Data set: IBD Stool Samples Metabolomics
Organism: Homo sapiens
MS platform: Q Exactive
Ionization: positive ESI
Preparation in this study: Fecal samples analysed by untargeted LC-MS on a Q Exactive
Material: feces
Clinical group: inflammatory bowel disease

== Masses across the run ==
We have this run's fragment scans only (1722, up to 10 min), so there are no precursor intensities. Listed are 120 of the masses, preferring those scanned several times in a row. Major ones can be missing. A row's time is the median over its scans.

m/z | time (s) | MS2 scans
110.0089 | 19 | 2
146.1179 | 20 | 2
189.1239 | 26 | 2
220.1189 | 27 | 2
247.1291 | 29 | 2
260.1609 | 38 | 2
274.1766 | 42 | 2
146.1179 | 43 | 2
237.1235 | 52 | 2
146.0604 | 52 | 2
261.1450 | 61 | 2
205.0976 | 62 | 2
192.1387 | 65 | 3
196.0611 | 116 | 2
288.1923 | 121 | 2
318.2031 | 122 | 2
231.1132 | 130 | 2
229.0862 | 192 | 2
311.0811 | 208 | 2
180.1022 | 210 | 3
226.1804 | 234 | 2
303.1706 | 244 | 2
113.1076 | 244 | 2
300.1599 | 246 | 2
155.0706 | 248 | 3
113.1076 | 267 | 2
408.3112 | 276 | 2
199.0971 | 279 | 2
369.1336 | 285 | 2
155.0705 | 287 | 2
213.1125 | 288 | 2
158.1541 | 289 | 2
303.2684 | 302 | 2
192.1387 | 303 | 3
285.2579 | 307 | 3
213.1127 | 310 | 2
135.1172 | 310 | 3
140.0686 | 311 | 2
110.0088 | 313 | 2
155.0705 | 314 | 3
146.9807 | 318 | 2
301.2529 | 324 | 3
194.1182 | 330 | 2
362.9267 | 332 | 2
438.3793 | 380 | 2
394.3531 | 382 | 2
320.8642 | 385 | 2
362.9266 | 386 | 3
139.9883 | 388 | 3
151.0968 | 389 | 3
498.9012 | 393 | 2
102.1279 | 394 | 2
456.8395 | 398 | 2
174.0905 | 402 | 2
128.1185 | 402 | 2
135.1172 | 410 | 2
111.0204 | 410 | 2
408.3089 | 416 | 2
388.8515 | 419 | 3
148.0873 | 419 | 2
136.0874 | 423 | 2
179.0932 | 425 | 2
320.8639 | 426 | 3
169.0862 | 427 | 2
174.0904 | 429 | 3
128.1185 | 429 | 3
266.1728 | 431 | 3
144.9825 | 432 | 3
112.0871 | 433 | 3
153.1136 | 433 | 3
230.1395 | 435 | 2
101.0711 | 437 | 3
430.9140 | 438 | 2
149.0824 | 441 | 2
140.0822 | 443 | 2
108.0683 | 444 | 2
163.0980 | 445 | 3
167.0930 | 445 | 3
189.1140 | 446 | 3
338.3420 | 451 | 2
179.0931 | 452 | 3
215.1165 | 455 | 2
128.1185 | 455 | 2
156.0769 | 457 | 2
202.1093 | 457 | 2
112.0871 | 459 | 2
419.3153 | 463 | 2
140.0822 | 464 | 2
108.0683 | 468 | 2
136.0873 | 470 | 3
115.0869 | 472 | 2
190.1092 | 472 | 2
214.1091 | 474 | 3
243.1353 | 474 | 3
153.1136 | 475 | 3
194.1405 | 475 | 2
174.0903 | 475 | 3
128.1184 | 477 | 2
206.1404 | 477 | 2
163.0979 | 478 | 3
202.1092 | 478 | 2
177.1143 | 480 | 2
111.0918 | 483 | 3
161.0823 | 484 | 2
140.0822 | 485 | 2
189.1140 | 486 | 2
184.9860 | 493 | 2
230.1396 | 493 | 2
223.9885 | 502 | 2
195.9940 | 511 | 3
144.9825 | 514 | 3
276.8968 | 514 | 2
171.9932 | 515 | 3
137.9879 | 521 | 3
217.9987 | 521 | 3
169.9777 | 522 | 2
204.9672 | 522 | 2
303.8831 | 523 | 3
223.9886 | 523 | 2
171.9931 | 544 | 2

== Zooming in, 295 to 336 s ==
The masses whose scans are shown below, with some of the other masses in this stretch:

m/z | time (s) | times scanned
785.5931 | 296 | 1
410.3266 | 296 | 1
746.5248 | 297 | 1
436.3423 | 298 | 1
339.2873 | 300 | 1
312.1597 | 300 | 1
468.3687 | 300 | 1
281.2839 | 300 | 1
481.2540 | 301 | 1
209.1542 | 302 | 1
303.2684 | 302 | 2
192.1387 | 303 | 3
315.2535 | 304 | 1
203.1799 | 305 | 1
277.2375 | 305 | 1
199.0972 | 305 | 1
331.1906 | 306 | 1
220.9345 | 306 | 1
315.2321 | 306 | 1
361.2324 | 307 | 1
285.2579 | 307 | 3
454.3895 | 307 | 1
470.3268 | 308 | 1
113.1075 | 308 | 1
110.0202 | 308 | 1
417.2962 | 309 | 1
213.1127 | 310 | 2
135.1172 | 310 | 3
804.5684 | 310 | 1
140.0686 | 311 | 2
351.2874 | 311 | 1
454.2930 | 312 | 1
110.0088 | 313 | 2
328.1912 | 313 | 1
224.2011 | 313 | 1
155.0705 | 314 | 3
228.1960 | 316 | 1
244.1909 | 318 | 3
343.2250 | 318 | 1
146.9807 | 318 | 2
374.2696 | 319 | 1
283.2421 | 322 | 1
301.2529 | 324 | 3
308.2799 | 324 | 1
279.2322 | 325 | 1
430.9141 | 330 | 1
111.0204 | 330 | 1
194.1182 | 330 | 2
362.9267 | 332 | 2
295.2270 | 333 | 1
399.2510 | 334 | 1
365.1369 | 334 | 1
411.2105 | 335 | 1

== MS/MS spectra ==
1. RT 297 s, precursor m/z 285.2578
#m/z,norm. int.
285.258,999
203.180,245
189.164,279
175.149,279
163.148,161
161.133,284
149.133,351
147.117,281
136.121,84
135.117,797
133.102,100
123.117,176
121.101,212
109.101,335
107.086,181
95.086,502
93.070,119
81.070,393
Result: Composition C21H33+; not identified further. Class: Steroids and steroid derivatives.
Peak formulas, by exact mass:
285.258 precursor
203.180 C15H23+ (loss of C6H10)
189.164 C14H21+ (loss of C7H12)
175.149 C13H19+
163.148 C12H19+
161.133 C12H17+
149.133 C11H17+
147.117 C11H15+
135.117 C10H15+
133.102 C10H13+
123.117 C9H15+
121.101 C9H13+
109.101 C8H13+
107.086 C8H11+
95.086 C7H11+
93.070 C7H9+
81.070 C6H9+

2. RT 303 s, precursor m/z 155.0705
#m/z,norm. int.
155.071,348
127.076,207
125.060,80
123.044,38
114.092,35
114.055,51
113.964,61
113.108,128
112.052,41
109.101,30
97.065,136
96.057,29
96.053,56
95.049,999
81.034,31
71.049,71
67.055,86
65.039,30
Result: Composition C8H11O3+; not identified further.
Peak formulas, by exact mass:
155.071 precursor
127.076 C7H11O2+ (loss of CO)
125.060 C7H9O2+ (loss of CH2O)
97.065 C6H9O+ (loss of C2H2O2)
95.049 C6H7O+ (loss of C2H4O2)
71.049 C4H7O+ (loss of C4H4O2)
67.055 C5H7+ (loss of C3H4O3)

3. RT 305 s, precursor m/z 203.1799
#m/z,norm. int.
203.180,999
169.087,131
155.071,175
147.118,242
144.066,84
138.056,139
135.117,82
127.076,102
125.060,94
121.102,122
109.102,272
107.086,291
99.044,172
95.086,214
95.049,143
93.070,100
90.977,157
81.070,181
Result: Composition C15H23+; not identified further.
Peak formulas, by exact mass:
203.180 precursor
147.118 C11H15+ (loss of C4H8)
135.117 C10H15+ (loss of C5H8)
121.102 C9H13+ (loss of C6H10)
109.102 C8H13+ (loss of C7H10)
107.086 C8H11+ (loss of C7H12)
95.086 C7H11+
93.070 C7H9+
81.070 C6H9+

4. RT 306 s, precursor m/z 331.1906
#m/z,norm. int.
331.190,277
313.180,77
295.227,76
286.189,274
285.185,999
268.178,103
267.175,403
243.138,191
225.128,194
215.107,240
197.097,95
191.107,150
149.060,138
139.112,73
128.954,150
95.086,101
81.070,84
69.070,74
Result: C20H26O4, [M+H]+: carnosol or an isomer (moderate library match). CC(C)c1cc2c(c(O)c1O)C13CCCC(C)(C)C1CC2OC3=O. Class: Lipids and lipid-like molecules / Prenol lipids.
Peak formulas, by exact mass:
331.190 precursor
313.180 C20H25O3+ (loss of H2O)
285.185 C19H25O2+ (loss of CH2O2)
267.175 C19H23O+ (loss of CH2O2 + H2O)
243.138 C16H19O2+ (loss of C4H8O2)
225.128 C16H17O+
215.107 C14H15O2+
197.097 C14H13O+
191.107 C12H15O2+

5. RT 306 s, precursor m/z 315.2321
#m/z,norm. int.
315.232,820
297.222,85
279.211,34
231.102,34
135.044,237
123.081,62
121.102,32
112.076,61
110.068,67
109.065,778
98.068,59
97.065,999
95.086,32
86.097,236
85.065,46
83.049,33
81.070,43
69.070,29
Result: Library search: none. No formula scored well. Fragments with one fitting formula: 123.081 C8H11O+, 112.076 C6H10NO+, 109.065 C7H9O+, 97.065 C6H9O+, 86.097 C5H12N+. Possible markers: 86.097 (leucine or isoleucine immonium).

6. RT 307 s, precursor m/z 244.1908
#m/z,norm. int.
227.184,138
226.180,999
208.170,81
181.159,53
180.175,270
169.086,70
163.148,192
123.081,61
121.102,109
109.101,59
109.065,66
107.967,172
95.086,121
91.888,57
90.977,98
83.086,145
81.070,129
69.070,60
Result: Ion C13H26NO3+, likely [M+H]+ of C13H25NO3; structure open. Class: Fatty Acyls.
Peak formulas, by exact mass:
226.180 C13H24NO2+ (loss of H2O)
208.170 C13H22NO+ (loss of 2 H2O)
181.159 C12H21O+ (loss of CH5NO2)
180.175 C12H22N+ (loss of CH2O2 + H2O)
163.148 C12H19+
123.081 C8H11O+
121.102 C9H13+
109.101 C8H13+
109.065 C7H9O+
95.086 C7H11+
83.086 C6H11+
81.070 C6H9+
69.070 C5H9+
Candidates for C13H25NO3 [M+H]+, with the chance of each:
13-amino-13-oxotridecanoic acid, NC(=O)CCCCCCCCCCCC(=O)O (in silico): 0.21
none of these: 0.79

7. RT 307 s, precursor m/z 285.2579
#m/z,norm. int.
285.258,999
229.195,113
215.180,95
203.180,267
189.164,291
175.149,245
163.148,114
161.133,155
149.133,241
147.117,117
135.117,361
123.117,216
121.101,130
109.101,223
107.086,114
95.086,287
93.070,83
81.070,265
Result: Composition C21H33+; not identified further.
Peak formulas, by exact mass:
285.258 precursor
229.195 C17H25+ (loss of C4H8)
215.180 C16H23+ (loss of C5H10)
203.180 C15H23+ (loss of C6H10)
189.164 C14H21+ (loss of C7H12)
175.149 C13H19+
163.148 C12H19+
161.133 C12H17+
149.133 C11H17+
147.117 C11H15+
135.117 C10H15+
123.117 C9H15+
121.101 C9H13+
109.101 C8H13+
107.086 C8H11+
95.086 C7H11+
93.070 C7H9+
81.070 C6H9+

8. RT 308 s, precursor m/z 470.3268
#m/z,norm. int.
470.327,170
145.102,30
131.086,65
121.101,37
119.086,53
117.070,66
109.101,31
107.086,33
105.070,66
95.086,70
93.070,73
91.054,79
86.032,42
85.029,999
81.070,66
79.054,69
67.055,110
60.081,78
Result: Composition C29H44NO4+; not identified further. Class: Fatty Acyls.
Peak formulas, by exact mass:
470.327 precursor
131.086 C10H11+
119.086 C9H11+
117.070 C9H9+
105.070 C8H9+
95.086 C7H11+
93.070 C7H9+
91.054 C7H7+
85.029 C4H5O2+
81.070 C6H9+
79.054 C6H7+
67.055 C5H7+
60.081 C3H10N+

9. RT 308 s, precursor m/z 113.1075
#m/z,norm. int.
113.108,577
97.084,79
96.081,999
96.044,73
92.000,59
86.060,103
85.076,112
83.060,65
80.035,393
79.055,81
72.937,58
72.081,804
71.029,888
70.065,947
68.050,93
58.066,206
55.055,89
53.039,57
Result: Composition C6H13N2+; not identified further.
Peak formulas, by exact mass:
113.108 precursor
96.081 C6H10N+ (loss of NH3)
85.076 C4H9N2+ (loss of C2H4)
83.060 C4H7N2+ (loss of C2H6)
72.081 C4H10N+ (loss of C2H3N)
70.065 C4H8N+ (loss of C2H5N)
68.050 C4H6N+ (loss of C2H7N)
58.066 C3H8N+ (loss of C3H5N)
55.055 C4H7+ (loss of C2H6N2)
53.039 C4H5+ (loss of C2H8N2)

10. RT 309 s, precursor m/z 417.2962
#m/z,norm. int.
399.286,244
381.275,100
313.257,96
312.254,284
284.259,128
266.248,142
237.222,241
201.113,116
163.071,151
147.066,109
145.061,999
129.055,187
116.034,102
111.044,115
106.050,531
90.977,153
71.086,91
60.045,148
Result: Ion C21H41N2O6+, likely [M+H]+ of C21H40N2O6; structure open. Class: Carboxylic acids and derivatives.
Peak formulas, by exact mass:
399.286 C21H39N2O5+ (loss of H2O)
381.275 C21H37N2O4+ (loss of 2 H2O)
312.254 C18H34NO3+
284.259 C17H34NO2+
266.248 C17H32NO+
237.222 C16H29O+
201.113 C10H17O4+
163.071 C5H11N2O4+
145.061 C5H9N2O3+
129.055 C6H9O3+
116.034 C4H6NO3+
111.044 C6H7O2+
106.050 C3H8NO3+
71.086 C5H11+
60.045 C2H6NO+
Candidates for C21H40N2O6 [M+H]+, with the chance of each:
CCCCCCCCCCCCCC(O)CC(=O)NCC(=O)NC(CO)C(=O)O (in silico): 0.15
CC(C)CCCCCCCCCCC(O)CC(=O)NCC(=O)NC(CO)C(=O)O (in silico): 0.06
none of these: 0.79

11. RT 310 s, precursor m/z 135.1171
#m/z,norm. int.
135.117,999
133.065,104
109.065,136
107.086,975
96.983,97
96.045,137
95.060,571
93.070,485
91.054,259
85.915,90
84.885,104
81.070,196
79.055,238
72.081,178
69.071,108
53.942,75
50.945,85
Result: Composition C10H15+; not identified further.
Peak formulas, by exact mass:
135.117 precursor
107.086 C8H11+ (loss of C2H4)
93.070 C7H9+ (loss of C3H6)
91.054 C7H7+ (loss of C3H8)
81.070 C6H9+ (loss of C4H6)
79.055 C6H7+ (loss of C4H8)
69.071 C5H9+ (loss of C5H6)

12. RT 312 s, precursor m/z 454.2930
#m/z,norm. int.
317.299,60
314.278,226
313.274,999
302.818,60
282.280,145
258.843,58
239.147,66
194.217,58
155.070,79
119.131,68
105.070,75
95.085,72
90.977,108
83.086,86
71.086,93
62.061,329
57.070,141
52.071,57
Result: Level 3: LPE 16:0 | C21H44NO7P | [M+H]+.
Peak formulas, by exact mass:
313.274 C19H37O3+
282.280 C18H36NO+
155.070 C8H11O3+
105.070 C8H9+
95.085 C7H11+
83.086 C6H11+
71.086 C5H11+
62.061 C2H8NO+
57.070 C4H9+

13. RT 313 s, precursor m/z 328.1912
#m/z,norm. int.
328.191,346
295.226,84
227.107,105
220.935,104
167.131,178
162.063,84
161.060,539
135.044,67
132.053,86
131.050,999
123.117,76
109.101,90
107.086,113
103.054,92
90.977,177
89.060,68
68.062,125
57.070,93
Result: Composition C20H26NO3+; not identified further. Class: Benzodioxoles.
Peak formulas, by exact mass:
328.191 precursor
227.107 C15H15O2+
161.060 C10H9O2+
135.044 C8H7O2+
131.050 C9H7O+
123.117 C9H15+
109.101 C8H13+
107.086 C8H11+
103.054 C8H7+
57.070 C4H9+

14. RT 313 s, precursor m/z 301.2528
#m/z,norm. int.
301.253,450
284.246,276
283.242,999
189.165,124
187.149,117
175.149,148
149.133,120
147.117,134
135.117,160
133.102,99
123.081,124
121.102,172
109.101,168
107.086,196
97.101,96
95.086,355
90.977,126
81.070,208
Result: Composition C21H33O+; not identified further. Class: Steroids and steroid derivatives.
Peak formulas, by exact mass:
301.253 precursor
283.242 C21H31+ (loss of H2O)
189.165 C14H21+
187.149 C14H19+
175.149 C13H19+
149.133 C11H17+
147.117 C11H15+
135.117 C10H15+
133.102 C10H13+
123.081 C8H11O+
121.102 C9H13+
109.101 C8H13+
107.086 C8H11+
97.101 C7H13+
95.086 C7H11+
81.070 C6H9+

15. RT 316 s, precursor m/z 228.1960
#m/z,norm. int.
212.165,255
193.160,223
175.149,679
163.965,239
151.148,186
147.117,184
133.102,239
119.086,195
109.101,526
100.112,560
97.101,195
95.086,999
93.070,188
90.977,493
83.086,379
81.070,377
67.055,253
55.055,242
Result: Composition C13H26NO2+; not identified further.
Peak formulas, by exact mass:
212.165 C12H22NO2+ (loss of CH4)
193.160 C13H21O+ (loss of H2O + NH3)
175.149 C13H19+ (loss of 2 H2O + NH3)
151.148 C11H19+ (loss of C2H7NO2)
147.117 C11H15+
133.102 C10H13+
119.086 C9H11+
109.101 C8H13+
100.112 C6H14N+
97.101 C7H13+
95.086 C7H11+
93.070 C7H9+
83.086 C6H11+
81.070 C6H9+
67.055 C5H7+
55.055 C4H7+

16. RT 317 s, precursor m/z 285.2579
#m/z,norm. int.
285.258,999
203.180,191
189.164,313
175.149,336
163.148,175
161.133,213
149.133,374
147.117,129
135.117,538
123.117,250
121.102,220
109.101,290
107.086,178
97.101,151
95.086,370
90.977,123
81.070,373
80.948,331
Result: Composition C21H33+; not identified further.
Peak formulas, by exact mass:
285.258 precursor
203.180 C15H23+ (loss of C6H10)
189.164 C14H21+ (loss of C7H12)
175.149 C13H19+
163.148 C12H19+
161.133 C12H17+
149.133 C11H17+
147.117 C11H15+
135.117 C10H15+
123.117 C9H15+
121.102 C9H13+
109.101 C8H13+
107.086 C8H11+
97.101 C7H13+
95.086 C7H11+
81.070 C6H9+

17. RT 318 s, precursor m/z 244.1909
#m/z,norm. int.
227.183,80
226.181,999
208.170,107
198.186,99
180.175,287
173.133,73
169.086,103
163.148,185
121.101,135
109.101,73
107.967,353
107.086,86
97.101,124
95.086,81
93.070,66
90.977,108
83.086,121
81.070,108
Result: Ion C13H26NO3+, likely [M+H]+ of C13H25NO3; structure open. Class: Fatty Acyls.
Peak formulas, by exact mass:
226.181 C13H24NO2+ (loss of H2O)
208.170 C13H22NO+ (loss of 2 H2O)
198.186 C12H24NO+ (loss of CH2O2)
180.175 C12H22N+ (loss of CH2O2 + H2O)
173.133 C13H17+
163.148 C12H19+
121.101 C9H13+
109.101 C8H13+
107.086 C8H11+
97.101 C7H13+
95.086 C7H11+
93.070 C7H9+
83.086 C6H11+
81.070 C6H9+
Candidates for C13H25NO3 [M+H]+, with the chance of each:
13-amino-13-oxotridecanoic acid, NC(=O)CCCCCCCCCCCC(=O)O (in silico): 0.21
none of these: 0.79

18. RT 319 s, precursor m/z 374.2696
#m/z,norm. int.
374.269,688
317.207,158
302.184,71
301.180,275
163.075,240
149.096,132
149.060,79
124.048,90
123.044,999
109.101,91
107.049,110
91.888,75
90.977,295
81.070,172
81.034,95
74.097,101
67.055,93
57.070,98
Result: Ion C23H36NO3+, likely [M+H]+ of C23H35NO3; structure open. Class: Phenols.
Peak formulas, by exact mass:
374.269 precursor
301.180 C19H25O3+ (loss of C4H11N)
163.075 C10H11O2+
149.096 C10H13O+
149.060 C9H9O2+
123.044 C7H7O2+
109.101 C8H13+
107.049 C7H7O+
81.070 C6H9+
81.034 C5H5O+
74.097 C4H12N+
67.055 C5H7+
57.070 C4H9+
Candidates for C23H35NO3 [M+H]+, with the chance of each:
CC(C)CNC(=O)C=CC=CCCCCCCCCc1ccc(O)c(O)c1 (in silico): 0.20
none of these: 0.80

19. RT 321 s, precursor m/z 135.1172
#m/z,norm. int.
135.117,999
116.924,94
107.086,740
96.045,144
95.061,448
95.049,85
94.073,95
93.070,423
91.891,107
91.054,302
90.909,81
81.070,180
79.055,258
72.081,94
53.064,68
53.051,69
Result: Composition C10H15+; not identified further.
Peak formulas, by exact mass:
135.117 precursor
107.086 C8H11+ (loss of C2H4)
93.070 C7H9+ (loss of C3H6)
91.054 C7H7+ (loss of C3H8)
81.070 C6H9+ (loss of C4H6)
79.055 C6H7+ (loss of C4H8)

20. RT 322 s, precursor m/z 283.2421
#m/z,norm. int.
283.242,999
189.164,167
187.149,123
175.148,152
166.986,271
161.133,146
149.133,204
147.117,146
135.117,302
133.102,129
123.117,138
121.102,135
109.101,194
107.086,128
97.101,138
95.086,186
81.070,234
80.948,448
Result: Composition C21H31+; not identified further. Possibly formed in the source.
Peak formulas, by exact mass:
283.242 precursor
189.164 C14H21+ (loss of C7H10)
187.149 C14H19+ (loss of C7H12)
175.148 C13H19+
161.133 C12H17+
149.133 C11H17+
147.117 C11H15+
135.117 C10H15+
133.102 C10H13+
123.117 C9H15+
121.102 C9H13+
109.101 C8H13+
107.086 C8H11+
97.101 C7H13+
95.086 C7H11+
81.070 C6H9+

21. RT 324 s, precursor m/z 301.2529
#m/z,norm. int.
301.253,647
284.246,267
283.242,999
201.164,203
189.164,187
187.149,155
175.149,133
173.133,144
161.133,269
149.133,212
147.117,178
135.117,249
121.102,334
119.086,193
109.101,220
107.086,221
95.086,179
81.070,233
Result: Composition C21H33O+; not identified further. Class: Steroids and steroid derivatives.
Peak formulas, by exact mass:
301.253 precursor
283.242 C21H31+ (loss of H2O)
201.164 C15H21+
189.164 C14H21+
187.149 C14H19+
175.149 C13H19+
173.133 C13H17+
161.133 C12H17+
149.133 C11H17+
147.117 C11H15+
135.117 C10H15+
121.102 C9H13+
119.086 C9H11+
109.101 C8H13+
107.086 C8H11+
95.086 C7H11+
81.070 C6H9+

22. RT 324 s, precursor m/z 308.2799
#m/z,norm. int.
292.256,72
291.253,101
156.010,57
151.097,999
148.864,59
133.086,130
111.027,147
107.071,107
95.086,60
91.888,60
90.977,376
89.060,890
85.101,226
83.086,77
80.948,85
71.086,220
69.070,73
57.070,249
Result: Ion C16H38NO4+, likely [M+NH4]+ of C16H34O4; structure open. Class: Organooxygen compounds.
Peak formulas, by exact mass:
151.097 C6H15O4+
107.071 C4H11O3+
95.086 C7H11+
85.101 C6H13+
83.086 C6H11+
71.086 C5H11+
69.070 C5H9+
57.070 C4H9+
Candidates for C16H34O4 [M+NH4]+, with the chance of each:
2-[2-(2-decoxyethoxy)ethoxy]ethanol, CCCCCCCCCCOCCOCCOCCO: 0.49
2-[2-[2-(8-methylnonoxy)ethoxy]ethoxy]ethanol, CC(C)CCCCCCCOCCOCCOCCO: 0.14
2-[2-[2-(3-methylnonoxy)ethoxy]ethoxy]ethanol, CCCCCCC(C)CCOCCOCCOCCO: 0.06
2-[2-[2-(7-methylnonoxy)ethoxy]ethoxy]ethanol, CCC(C)CCCCCCOCCOCCOCCO: 0.04
none of these: 0.27

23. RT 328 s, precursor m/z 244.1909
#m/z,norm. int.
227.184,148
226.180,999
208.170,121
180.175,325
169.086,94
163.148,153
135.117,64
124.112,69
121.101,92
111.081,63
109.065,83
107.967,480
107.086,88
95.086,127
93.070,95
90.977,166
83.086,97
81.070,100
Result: Ion C13H26NO3+, likely [M+H]+ of C13H25NO3; structure open. Class: Fatty Acyls.
Peak formulas, by exact mass:
226.180 C13H24NO2+ (loss of H2O)
208.170 C13H22NO+ (loss of 2 H2O)
180.175 C12H22N+ (loss of CH2O2 + H2O)
163.148 C12H19+
135.117 C10H15+
124.112 C8H14N+
121.101 C9H13+
111.081 C7H11O+
109.065 C7H9O+
107.086 C8H11+
95.086 C7H11+
93.070 C7H9+
83.086 C6H11+
81.070 C6H9+
Candidates for C13H25NO3 [M+H]+, with the chance of each:
13-amino-13-oxotridecanoic acid, NC(=O)CCCCCCCCCCCC(=O)O (in silico): 0.13
N-Undecanoylglycine, CCCCCCCCCCC(=O)NCC(=O)O: 0.05
none of these: 0.82

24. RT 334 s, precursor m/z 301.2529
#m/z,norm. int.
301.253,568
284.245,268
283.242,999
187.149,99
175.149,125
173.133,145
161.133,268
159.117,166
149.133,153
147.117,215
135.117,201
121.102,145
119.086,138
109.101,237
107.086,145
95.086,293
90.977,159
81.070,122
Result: Composition C21H33O+; not identified further. Class: Steroids and steroid derivatives.
Peak formulas, by exact mass:
301.253 precursor
283.242 C21H31+ (loss of H2O)
187.149 C14H19+
175.149 C13H19+
173.133 C13H17+
161.133 C12H17+
159.117 C12H15+
149.133 C11H17+
147.117 C11H15+
135.117 C10H15+
121.102 C9H13+
119.086 C9H11+
109.101 C8H13+
107.086 C8H11+
95.086 C7H11+
81.070 C6H9+

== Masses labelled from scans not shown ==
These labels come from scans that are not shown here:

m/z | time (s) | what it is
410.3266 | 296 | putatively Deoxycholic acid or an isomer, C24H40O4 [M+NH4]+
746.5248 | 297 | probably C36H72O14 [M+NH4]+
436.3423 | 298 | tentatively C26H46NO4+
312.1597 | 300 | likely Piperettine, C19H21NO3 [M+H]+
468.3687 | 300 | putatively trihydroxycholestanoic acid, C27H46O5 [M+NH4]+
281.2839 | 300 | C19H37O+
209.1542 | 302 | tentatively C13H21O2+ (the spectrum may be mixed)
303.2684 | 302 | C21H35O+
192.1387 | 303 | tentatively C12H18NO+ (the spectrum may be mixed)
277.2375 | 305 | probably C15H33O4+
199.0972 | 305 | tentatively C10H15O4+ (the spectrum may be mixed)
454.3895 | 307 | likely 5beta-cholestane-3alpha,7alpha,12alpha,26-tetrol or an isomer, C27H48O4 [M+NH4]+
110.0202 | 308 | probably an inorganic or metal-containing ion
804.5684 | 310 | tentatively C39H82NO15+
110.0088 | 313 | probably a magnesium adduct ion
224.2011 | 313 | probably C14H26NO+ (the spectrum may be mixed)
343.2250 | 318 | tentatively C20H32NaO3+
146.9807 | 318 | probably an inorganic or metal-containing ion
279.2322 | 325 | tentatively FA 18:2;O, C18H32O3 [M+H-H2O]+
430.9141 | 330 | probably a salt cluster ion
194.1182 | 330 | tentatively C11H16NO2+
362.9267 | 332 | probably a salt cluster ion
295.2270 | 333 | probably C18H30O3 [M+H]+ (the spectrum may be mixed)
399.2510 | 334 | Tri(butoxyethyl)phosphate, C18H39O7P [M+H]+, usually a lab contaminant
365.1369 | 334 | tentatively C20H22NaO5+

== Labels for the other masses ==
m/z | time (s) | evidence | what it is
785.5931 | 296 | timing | probably [2M+H]+ of the molecule that gives 410.3266 (putatively Deoxycholic acid or an isomer)
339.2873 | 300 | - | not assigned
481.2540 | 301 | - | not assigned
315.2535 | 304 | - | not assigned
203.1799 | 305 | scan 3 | C15H23+
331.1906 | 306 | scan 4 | tentatively carnosol or an isomer, C20H26O4 [M+H]+
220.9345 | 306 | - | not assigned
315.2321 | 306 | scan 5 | not assigned
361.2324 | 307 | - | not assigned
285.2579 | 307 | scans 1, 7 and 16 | C21H33+
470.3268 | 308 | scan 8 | C29H44NO4+
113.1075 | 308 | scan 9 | C6H13N2+
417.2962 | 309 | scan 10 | probably C21H40N2O6 [M+H]+
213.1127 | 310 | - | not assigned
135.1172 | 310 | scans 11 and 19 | C10H15+
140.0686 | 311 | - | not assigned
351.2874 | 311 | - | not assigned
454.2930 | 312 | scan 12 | LPE 16:0, C21H44NO7P [M+H]+
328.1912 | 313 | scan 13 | C20H26NO3+
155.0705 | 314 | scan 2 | C8H11O3+
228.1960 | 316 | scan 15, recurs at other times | C13H26NO2+ (perhaps background, or a peak's tail)
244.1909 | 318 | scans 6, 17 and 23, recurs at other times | probably C13H25NO3 [M+H]+ (perhaps background, or a peak's tail)
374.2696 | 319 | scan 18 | probably C23H35NO3 [M+H]+
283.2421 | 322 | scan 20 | probably C21H31+
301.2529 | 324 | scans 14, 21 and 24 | C21H33O+
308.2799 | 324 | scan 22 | probably C16H34O4 [M+NH4]+
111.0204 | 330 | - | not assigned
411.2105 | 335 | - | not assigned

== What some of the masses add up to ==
- At 296 s, 2 masses probably come from one molecule, putatively Deoxycholic acid or an isomer (C24H40O4): 410.3266 [M+NH4]+ and 785.5931 [2M+H]+.